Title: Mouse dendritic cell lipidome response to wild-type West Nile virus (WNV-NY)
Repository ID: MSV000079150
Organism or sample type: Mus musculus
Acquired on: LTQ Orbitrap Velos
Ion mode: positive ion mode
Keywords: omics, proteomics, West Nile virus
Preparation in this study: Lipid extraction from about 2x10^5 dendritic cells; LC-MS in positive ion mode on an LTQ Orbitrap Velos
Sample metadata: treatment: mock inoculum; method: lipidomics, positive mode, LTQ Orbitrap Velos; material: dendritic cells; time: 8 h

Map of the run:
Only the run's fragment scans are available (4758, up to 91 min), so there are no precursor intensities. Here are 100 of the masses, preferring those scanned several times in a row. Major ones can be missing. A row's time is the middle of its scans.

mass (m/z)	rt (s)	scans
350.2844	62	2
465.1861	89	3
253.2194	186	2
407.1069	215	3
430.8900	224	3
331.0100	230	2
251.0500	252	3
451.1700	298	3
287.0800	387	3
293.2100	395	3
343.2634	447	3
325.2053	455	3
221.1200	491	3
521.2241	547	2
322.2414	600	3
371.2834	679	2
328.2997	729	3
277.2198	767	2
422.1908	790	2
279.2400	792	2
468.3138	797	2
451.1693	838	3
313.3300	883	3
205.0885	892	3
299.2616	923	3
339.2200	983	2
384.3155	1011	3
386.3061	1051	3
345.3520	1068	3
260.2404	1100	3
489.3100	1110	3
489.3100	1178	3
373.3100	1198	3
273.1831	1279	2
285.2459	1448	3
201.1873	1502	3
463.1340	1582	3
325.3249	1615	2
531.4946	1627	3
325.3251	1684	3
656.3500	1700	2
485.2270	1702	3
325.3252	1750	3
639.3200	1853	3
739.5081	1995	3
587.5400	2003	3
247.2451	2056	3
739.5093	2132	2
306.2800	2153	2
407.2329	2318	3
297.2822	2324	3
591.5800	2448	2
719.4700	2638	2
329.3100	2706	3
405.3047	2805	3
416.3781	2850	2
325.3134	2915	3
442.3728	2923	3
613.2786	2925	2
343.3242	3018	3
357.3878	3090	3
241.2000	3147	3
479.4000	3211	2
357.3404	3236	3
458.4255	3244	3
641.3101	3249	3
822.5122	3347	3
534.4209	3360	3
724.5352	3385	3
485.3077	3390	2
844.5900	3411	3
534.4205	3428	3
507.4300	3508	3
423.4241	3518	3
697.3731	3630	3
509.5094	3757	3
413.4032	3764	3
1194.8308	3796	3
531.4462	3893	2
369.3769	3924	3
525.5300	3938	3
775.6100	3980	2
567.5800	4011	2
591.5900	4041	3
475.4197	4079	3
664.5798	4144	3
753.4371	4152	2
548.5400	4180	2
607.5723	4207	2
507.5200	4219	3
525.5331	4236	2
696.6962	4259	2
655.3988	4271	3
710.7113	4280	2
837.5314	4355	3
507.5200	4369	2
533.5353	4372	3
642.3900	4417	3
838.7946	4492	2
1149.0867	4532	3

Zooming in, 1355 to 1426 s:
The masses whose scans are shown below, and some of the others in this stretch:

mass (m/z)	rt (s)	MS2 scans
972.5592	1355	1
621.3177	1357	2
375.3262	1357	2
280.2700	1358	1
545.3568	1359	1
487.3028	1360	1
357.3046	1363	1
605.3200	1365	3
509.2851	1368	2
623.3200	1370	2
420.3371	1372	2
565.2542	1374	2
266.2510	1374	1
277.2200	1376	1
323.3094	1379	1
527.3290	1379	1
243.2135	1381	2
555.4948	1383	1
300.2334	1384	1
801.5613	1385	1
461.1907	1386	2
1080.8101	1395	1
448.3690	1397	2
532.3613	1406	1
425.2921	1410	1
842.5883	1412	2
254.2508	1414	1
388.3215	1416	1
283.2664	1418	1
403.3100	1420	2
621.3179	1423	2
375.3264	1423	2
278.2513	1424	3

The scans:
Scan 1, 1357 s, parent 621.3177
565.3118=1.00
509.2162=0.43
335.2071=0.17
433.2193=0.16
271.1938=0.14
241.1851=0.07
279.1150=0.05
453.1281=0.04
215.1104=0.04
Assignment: Ion formula C33H51O7P2+; adduct and structure open. This scan alone may not settle the call. Some main peaks are unassigned, so the spectrum may be mixed.

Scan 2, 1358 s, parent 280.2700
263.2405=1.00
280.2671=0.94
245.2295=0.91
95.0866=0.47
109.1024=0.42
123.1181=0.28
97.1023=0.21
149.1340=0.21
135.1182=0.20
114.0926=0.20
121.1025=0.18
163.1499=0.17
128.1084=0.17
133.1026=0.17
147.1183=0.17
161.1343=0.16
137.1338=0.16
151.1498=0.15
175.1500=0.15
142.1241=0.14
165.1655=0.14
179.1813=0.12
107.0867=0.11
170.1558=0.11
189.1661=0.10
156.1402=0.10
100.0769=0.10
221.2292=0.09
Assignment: No annotation.

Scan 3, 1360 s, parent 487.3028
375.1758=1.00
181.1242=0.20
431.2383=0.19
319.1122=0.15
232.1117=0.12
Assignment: Likely formula C29H43O4P ([M+H]+, ion C29H44O4P+).
Assigned peaks:
- 431.2383 = C25H36O4P+ (C4H8 lost)
- 375.1758 = C21H28O4P+
- 319.1122 = C17H20O4P+
Structure candidates for C29H43O4P [M+H]+, most likely first:
- CC(C)(C)c1cc2c(c(C(C)(C)C)c1)OP(=O)(O)Oc1c(cc(C(C)(C)C)cc1C(C)(C)C)C2, p=53%
- CC(C)(C)c1ccc2c(C(C)(C)C)c1Cc1c(C(C)(C)C)ccc(c1C(C)(C)C)OP(=O)(O)O2, p=4%
- COP1(=O)Oc2c(cc(C(C)(C)C)cc2C(C)(C)C)-c2cc(C(C)(C)C)cc(C(C)(C)C)c2O1, p=4%
- CC(C)(C)c1cc2c(c(C(C)(C)C)c1)Cc1c(cc(C(C)(C)C)cc1C(C)(C)C)OP(=O)(O)O2, p=4%
- none of these, p=35%

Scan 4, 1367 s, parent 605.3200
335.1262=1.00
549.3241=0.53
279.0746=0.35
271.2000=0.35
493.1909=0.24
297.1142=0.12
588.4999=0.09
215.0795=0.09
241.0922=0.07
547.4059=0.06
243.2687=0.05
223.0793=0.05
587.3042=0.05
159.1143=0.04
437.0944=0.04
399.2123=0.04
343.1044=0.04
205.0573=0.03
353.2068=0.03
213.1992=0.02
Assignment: Ion formula C33H51O6P2+; adduct and structure open. This scan alone may not settle the call.

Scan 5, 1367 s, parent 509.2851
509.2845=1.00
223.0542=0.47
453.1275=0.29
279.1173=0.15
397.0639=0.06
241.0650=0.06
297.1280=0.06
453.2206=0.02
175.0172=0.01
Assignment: Likely formula C29H43O4P ([M+Na]+, ion C29H43NaO4P+). This ion alone may not settle the call.
Assigned peaks:
- 509.2845 = C29H43NaO4P+ (precursor)
- 453.2206 = C25H35NaO4P+ (C4H8 lost)

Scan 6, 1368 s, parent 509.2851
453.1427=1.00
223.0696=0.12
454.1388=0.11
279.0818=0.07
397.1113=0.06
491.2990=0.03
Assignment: Tentative composition C29H43NaO4P+. This ion alone may not settle the call. Some main peaks are unassigned, so the spectrum may be mixed.

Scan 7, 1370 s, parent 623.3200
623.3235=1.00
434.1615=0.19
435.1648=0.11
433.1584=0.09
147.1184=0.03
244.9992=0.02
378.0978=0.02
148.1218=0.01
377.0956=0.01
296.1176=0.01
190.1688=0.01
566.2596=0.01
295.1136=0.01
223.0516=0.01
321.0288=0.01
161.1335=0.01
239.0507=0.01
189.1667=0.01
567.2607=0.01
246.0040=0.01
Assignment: Tentative composition C33H51O7P2+. What was isolated is the M+2 isotope of that ion.

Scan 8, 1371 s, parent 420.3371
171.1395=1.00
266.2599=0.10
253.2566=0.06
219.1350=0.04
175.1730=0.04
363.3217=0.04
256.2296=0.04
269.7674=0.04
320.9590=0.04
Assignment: Tentative formulas, best first: C22H46NO6+ 0.19.

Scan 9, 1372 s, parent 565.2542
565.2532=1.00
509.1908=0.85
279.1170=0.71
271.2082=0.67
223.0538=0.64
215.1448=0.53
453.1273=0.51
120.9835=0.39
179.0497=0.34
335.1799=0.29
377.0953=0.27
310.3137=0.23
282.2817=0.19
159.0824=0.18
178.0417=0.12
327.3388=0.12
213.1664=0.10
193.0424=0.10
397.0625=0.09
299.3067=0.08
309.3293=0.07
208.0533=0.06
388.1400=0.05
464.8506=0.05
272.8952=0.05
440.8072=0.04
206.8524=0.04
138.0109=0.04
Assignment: Tentative composition C29H43O7P2+.
Assigned peaks:
- 565.2532 = C29H43O7P2+ (precursor)
- 509.1908 = C25H35O7P2+ (C4H8 lost)
- 453.1273 = C21H27O7P2+
- 397.0625 = C17H19O7P2+
- 377.0953 = C15H23O7P2+
- 271.2082 = C19H27O+
- 215.1448 = C15H19O+
- 213.1664 = C16H21+
- 159.0824 = C11H11O+

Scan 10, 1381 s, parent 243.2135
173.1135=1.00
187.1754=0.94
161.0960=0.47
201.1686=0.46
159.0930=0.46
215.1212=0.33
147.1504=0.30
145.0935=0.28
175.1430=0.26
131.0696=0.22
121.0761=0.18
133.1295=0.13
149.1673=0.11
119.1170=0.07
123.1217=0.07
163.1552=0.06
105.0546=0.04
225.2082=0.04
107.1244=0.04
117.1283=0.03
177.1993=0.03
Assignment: Losses from the precursor: C3H6 to 201.1686.

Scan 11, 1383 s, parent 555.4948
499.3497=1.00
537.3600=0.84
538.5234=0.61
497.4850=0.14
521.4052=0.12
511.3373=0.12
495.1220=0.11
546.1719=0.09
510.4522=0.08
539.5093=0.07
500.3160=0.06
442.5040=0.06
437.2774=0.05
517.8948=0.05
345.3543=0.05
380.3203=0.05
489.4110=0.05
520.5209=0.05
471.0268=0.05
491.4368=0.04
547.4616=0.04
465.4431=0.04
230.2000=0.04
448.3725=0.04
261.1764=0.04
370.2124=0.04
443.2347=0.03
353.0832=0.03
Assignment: Tentative composition C36H63N2O2+. This ion alone may not settle the call. Some main peaks are unassigned, so the spectrum may be mixed.

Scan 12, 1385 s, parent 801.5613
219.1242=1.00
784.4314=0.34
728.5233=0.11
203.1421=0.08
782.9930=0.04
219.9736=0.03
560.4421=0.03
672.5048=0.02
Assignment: [M+NH4]+ of C48H69N3O6; best candidate, uncertain: Irganox 3114, CC(C)(C)c1cc(Cn2c(=O)n(Cc3cc(C(C)(C)C)c(O)c(C(C)(C)C)c3)c(=O)n(Cc3cc(C(C)(C)C)c(O)c(C(C)(C)C)c3)c2=O)cc(C(C)(C)C)c1O. This scan alone may not settle the call.
Assigned peaks:
- 203.1421 = C9H19N2O3+
Structure candidates for C48H69N3O6 [M+NH4]+, most likely first:
- Irganox 3114, CC(C)(C)c1cc(Cn2c(=O)n(Cc3cc(C(C)(C)C)c(O)c(C(C)(C)C)c3)c(=O)n(Cc3cc(C(C)(C)C)c(O)c(C(C)(C)C)c3)c2=O)cc(C(C)(C)C)c1O, p=65%
- none of these, p=35%

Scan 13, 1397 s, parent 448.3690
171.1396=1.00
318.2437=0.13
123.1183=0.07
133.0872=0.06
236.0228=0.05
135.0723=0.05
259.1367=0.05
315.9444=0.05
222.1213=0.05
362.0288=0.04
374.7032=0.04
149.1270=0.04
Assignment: Tentative formulas, best first: C24H50NO6+ 0.15. Fragments with one fitting formula: 123.1183 C9H15+.

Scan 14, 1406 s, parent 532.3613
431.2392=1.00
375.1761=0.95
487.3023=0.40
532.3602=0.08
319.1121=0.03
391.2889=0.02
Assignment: Tentative formulas, best first: C38H46NO+ 0.35. Losses from the precursor: C2H7N to 487.3023.

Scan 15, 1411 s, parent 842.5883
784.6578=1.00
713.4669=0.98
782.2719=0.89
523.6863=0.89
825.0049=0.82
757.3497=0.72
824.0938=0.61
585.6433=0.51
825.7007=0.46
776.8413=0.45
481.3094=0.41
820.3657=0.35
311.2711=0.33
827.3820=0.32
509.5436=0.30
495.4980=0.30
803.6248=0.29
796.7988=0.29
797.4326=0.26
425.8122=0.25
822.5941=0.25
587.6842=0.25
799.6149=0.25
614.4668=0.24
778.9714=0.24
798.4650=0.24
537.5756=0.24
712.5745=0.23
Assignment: Tentative composition C50H76N5O6+. This ion alone may not settle the call. Some main peaks are unassigned, so the spectrum may be mixed.

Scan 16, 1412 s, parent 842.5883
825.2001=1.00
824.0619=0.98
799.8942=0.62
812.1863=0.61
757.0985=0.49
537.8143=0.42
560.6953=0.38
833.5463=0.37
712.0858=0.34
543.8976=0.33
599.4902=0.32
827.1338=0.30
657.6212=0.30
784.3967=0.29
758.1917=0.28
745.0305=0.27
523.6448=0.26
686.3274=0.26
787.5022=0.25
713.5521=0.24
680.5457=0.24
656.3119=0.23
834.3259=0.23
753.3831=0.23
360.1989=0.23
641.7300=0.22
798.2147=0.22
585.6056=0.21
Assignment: Tentative composition C50H76N5O6+. This ion alone may not settle the call. Some main peaks are unassigned, so the spectrum may be mixed.

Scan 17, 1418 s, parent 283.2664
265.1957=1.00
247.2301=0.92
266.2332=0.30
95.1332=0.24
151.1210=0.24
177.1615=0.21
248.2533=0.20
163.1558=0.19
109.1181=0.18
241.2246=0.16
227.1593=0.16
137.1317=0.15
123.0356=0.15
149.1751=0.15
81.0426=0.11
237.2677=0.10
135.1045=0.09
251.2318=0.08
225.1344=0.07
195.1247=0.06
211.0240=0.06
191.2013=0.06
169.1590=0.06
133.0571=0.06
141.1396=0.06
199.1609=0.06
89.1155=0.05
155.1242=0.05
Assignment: No annotation.

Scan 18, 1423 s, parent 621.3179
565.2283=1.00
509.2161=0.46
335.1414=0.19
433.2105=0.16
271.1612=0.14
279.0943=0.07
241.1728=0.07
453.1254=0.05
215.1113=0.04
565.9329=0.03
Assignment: Ion formula C33H51O7P2+; adduct and structure open. This scan alone may not settle the call. Some main peaks are unassigned, so the spectrum may be mixed.

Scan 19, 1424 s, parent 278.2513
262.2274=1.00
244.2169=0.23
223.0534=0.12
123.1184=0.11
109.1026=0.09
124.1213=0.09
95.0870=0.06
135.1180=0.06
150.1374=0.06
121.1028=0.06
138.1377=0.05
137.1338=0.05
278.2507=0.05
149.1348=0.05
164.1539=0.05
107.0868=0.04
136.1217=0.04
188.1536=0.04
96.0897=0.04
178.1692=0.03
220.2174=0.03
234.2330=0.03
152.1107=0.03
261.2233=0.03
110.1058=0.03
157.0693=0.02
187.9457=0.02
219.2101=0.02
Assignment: Ion formula C18H32NO+; adduct and structure open. This scan alone may not settle the call.

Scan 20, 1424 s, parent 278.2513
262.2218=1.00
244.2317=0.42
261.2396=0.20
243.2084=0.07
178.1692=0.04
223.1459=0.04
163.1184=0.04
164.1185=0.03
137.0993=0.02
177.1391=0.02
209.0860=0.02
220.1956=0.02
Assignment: Tentatively the lipid FA 18:3 amide (C18H31NO, [M+H]+). This scan alone may not settle the call.
Assigned peaks:
- 262.2218 = C17H28NO+ (CH4 lost)

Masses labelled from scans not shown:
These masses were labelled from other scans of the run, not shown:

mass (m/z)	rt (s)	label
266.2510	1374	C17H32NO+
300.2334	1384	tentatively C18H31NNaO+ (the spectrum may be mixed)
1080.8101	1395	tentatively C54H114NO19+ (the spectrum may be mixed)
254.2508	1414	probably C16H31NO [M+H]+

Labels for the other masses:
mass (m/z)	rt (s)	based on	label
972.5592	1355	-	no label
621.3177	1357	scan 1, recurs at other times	probably C33H51O7P2+ (the spectrum may be mixed) (perhaps background, or a peak's tail)
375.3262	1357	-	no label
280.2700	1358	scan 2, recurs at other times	no label (perhaps background, or a peak's tail)
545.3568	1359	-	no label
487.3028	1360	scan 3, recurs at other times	probably C29H43O4P [M+H]+ (perhaps background, or a peak's tail)
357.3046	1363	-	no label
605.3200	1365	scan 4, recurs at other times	probably C33H51O6P2+ (perhaps background, or a peak's tail)
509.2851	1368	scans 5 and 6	probably C29H43O4P [M+Na]+
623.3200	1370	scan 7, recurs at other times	perhaps an isotope peak of C33H51O7P2+ (perhaps background, or a peak's tail)
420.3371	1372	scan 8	no label
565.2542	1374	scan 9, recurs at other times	tentatively C29H43O7P2+ (perhaps background, or a peak's tail)
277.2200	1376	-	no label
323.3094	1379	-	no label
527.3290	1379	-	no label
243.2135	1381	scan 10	no label
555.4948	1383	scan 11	tentatively C36H63N2O2+ (the spectrum may be mixed)
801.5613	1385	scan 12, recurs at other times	tentatively Irganox 3114, C48H69N3O6 [M+NH4]+, usually a lab contaminant (perhaps background, or a peak's tail)
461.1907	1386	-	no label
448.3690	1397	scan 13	no label
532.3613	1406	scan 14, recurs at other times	no label (perhaps background, or a peak's tail)
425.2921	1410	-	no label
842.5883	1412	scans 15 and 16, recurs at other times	tentatively C50H76N5O6+ (the spectrum may be mixed) (perhaps background, or a peak's tail)
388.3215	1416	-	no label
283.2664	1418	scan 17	no label
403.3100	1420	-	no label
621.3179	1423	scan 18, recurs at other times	probably C33H51O7P2+ (the spectrum may be mixed) (perhaps background, or a peak's tail)
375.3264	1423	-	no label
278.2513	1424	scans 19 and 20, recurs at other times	tentatively FA 18:3 amide, C18H31NO [M+H]+ (perhaps background, or a peak's tail)